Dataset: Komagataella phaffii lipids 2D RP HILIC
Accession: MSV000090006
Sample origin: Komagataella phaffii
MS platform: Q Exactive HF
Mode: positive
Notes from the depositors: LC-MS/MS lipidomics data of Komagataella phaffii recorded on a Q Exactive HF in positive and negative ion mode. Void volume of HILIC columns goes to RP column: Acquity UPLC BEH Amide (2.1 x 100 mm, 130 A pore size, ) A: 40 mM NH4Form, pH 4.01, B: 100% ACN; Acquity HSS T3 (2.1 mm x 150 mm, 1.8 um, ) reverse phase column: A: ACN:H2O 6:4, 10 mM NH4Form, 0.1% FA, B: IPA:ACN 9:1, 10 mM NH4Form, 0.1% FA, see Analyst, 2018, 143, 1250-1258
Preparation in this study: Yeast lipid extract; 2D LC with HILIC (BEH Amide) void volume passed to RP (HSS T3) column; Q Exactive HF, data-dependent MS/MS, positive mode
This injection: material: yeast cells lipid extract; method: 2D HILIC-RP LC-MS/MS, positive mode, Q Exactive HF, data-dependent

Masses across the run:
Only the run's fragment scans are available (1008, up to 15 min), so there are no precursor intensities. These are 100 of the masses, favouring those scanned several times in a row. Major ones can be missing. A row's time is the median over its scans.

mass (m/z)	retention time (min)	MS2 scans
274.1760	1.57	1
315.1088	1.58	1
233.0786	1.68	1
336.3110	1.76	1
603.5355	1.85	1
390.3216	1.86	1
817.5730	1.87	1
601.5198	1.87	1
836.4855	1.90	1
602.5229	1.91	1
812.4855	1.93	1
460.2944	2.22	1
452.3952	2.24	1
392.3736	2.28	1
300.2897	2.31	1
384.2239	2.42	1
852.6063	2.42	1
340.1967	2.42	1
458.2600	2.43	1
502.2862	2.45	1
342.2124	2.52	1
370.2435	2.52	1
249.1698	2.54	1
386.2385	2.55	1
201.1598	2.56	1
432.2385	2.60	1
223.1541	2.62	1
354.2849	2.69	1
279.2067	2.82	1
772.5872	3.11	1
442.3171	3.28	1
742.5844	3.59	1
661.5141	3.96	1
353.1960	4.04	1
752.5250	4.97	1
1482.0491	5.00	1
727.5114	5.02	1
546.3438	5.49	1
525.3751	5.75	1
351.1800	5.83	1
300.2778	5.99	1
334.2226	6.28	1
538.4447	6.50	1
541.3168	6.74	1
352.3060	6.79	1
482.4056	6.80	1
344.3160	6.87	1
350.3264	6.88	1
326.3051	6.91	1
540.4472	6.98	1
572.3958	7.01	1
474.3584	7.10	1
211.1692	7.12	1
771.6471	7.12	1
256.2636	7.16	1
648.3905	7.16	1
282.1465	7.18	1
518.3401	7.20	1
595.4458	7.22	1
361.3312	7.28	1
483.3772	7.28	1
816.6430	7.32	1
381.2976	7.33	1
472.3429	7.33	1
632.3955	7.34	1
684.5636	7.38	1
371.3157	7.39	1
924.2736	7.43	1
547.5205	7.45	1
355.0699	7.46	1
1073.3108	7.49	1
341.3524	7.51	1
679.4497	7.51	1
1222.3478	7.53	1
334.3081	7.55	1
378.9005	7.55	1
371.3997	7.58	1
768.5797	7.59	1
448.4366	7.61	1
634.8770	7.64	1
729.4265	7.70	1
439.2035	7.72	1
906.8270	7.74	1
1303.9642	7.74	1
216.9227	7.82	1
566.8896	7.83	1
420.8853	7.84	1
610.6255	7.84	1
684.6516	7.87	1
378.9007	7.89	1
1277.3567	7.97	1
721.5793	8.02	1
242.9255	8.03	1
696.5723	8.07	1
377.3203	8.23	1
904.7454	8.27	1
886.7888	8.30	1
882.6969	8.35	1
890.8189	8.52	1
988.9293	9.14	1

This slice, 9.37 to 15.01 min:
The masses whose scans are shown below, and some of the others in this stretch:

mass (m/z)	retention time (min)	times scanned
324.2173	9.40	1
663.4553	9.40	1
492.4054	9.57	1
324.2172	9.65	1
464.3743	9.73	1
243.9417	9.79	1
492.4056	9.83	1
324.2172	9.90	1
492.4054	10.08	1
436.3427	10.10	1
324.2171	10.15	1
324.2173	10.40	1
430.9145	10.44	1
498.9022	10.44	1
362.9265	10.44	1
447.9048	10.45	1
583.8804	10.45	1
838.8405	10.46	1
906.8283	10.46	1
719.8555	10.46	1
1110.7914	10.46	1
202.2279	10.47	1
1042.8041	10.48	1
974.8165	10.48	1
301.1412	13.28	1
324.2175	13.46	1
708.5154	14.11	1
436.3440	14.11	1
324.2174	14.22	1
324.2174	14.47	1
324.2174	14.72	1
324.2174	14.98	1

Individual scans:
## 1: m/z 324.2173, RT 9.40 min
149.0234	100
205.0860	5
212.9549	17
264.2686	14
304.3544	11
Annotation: Composition C18H30NO4+; not identified further. (p = 0.99). Class: Benzene and substituted derivatives.
Peak formulas, by exact mass:
  149.0234 = C8H5O3+

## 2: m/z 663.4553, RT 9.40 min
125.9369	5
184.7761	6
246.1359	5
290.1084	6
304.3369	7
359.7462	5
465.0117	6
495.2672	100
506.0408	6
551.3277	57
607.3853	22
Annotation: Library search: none. Ranked ion formulas (unconfirmed): C42H64O4P+ 0.25.

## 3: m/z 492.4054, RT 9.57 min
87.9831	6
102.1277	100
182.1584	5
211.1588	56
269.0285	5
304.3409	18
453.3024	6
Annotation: Best ion formula, uncertain: C30H54NO4+. (p = 0.51).
Peak formulas, by exact mass:
  102.1277 = C6H16N+

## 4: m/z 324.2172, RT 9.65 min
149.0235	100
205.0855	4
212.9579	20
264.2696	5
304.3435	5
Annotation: Composition C18H30NO4+; not identified further. (p = 0.98). Class: Benzene and substituted derivatives.
Peak formulas, by exact mass:
  149.0235 = C8H5O3+

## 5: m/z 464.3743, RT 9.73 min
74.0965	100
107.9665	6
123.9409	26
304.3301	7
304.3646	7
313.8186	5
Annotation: Best ion formula, uncertain: C28H50NO4+. (p = 0.74).
Peak formulas, by exact mass:
  74.0965 = C4H12N+

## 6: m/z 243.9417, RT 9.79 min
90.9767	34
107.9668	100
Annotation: Likely inorganic or metal-containing ion. (p = 0.80)

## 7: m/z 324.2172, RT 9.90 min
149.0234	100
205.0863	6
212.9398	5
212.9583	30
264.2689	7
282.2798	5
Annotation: Composition C18H30NO4+; not identified further. (p = 0.99). Class: Benzene and substituted derivatives.
Peak formulas, by exact mass:
  149.0234 = C8H5O3+

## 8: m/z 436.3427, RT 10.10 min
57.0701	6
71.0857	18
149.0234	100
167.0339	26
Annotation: Ion C26H46NO4+, likely [M+NH4]+ of C26H42O4; structure open. (p = 0.93). Class: Benzene and substituted derivatives.
Peak formulas, by exact mass:
  57.0701 = C4H9+
  71.0857 = C5H11+
  149.0234 = C8H5O3+
  167.0339 = C8H7O4+
Possible structures for C26H42O4 [M+NH4]+ (probability):
  11% Dinonyl phthalate, CCCCCCCCCOC(=O)c1ccccc1C(=O)OCCCCCCCCC
  5% Octyl decyl phthalate, CCCCCCCCCCOC(=O)c1ccccc1C(=O)OCCCCCCCC
  4% 1-O-heptyl 2-O-undecyl benzene-1,2-dicarboxylate, CCCCCCCCCCCOC(=O)c1ccccc1C(=O)OCCCCCCC
  3% bis(2-ethylheptyl) benzene-1,2-dicarboxylate, CCCCCC(CC)COC(=O)c1ccccc1C(=O)OCC(CC)CCCCC
  77% none of these

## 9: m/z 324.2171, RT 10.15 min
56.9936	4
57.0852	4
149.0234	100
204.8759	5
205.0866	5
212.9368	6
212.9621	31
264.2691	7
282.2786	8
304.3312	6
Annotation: Best ion formula, uncertain: C18H30NO4+. (p = 0.84). Class: Benzene and substituted derivatives.
Peak formulas, by exact mass:
  149.0234 = C8H5O3+

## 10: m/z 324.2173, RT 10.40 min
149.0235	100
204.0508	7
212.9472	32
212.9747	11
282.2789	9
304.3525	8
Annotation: Composition C18H30NO4+; not identified further. (p = 0.98). Class: Benzene and substituted derivatives.
Peak formulas, by exact mass:
  149.0235 = C8H5O3+

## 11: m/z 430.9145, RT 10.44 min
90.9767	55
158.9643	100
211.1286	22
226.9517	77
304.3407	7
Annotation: Likely salt cluster ion. (p = 0.84)

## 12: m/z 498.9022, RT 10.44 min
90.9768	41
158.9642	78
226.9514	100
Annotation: Likely salt cluster ion. (p = 0.96)

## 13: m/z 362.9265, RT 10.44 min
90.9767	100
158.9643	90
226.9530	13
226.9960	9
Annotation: Likely salt cluster ion. (p = 0.94)

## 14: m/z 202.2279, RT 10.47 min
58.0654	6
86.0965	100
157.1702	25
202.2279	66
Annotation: Composition C11H28N3+; not identified further. (p = 1.00). Class: Organonitrogen compounds.
Peak formulas, by exact mass:
  58.0654 = C3H8N+ loss of C8H20N2
  86.0965 = C5H12N+ loss of C6H16N2
  157.1702 = C9H21N2+ loss of C2H7N
  202.2279 = precursor
Possible structures for C11H27N3 [M+H]+ (probability):
  37% 2,6,10-Trimethyl-2,6,10-triazaundecane, CN(C)CCCN(C)CCCN(C)C
  63% none of these

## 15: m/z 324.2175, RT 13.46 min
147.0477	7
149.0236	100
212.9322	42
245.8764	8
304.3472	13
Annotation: Composition C18H30NO4+; not identified further. (p = 0.95). Class: Benzene and substituted derivatives.
Peak formulas, by exact mass:
  149.0236 = C8H5O3+

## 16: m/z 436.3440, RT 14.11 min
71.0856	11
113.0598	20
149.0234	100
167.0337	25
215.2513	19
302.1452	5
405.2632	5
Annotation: Composition C26H46NO4+; not identified further. (p = 1.00). Class: Benzene and substituted derivatives.
Peak formulas, by exact mass:
  71.0856 = C5H11+
  113.0598 = C6H9O2+
  149.0234 = C8H5O3+
  167.0337 = C8H7O4+

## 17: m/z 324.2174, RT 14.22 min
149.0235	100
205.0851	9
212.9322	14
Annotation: Composition C18H30NO4+; not identified further. (p = 0.99). Class: Benzene and substituted derivatives.
Peak formulas, by exact mass:
  149.0235 = C8H5O3+

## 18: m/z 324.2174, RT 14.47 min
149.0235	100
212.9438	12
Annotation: Composition C18H30NO4+; not identified further. (p = 0.99). Class: Benzene and substituted derivatives.
Peak formulas, by exact mass:
  149.0235 = C8H5O3+

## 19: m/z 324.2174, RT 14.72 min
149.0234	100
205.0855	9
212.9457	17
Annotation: Composition C18H30NO4+; not identified further. (p = 0.99). Class: Benzene and substituted derivatives.
Peak formulas, by exact mass:
  149.0234 = C8H5O3+

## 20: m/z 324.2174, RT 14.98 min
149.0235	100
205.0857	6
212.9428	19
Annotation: Composition C18H30NO4+; not identified further. (p = 0.99). Class: Benzene and substituted derivatives.
Peak formulas, by exact mass:
  149.0235 = C8H5O3+

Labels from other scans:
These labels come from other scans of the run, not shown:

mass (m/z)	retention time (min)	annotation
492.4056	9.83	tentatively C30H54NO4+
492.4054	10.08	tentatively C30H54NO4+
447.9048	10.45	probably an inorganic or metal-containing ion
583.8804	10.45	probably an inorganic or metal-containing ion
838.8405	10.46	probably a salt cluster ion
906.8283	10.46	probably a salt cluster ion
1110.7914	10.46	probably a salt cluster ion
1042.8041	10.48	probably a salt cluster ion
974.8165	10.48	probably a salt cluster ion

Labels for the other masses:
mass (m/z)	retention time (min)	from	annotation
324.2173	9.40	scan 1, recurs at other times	C18H30NO4+ (perhaps background, or a peak's tail)
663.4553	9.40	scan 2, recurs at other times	not assigned (perhaps background, or a peak's tail)
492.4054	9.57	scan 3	tentatively C30H54NO4+
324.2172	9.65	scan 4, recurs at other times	C18H30NO4+ (perhaps background, or a peak's tail)
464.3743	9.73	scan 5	tentatively C28H50NO4+
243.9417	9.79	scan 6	probably an inorganic or metal-containing ion
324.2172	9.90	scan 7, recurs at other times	C18H30NO4+ (perhaps background, or a peak's tail)
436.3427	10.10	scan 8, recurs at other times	probably C26H42O4 [M+NH4]+ (perhaps background, or a peak's tail)
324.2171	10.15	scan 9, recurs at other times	tentatively C18H30NO4+ (perhaps background, or a peak's tail)
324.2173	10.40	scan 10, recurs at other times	C18H30NO4+ (perhaps background, or a peak's tail)
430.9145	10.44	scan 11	probably a salt cluster ion
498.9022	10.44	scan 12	probably a salt cluster ion
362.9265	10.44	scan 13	probably a salt cluster ion
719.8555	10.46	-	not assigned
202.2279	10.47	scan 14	C11H28N3+
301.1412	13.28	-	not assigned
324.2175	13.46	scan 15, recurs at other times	C18H30NO4+ (perhaps background, or a peak's tail)
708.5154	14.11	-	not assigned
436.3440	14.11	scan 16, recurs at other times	C26H46NO4+ (perhaps background, or a peak's tail)
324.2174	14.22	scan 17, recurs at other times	C18H30NO4+ (perhaps background, or a peak's tail)
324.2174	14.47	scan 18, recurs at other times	C18H30NO4+ (perhaps background, or a peak's tail)
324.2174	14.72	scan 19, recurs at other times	C18H30NO4+ (perhaps background, or a peak's tail)
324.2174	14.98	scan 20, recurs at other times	C18H30NO4+ (perhaps background, or a peak's tail)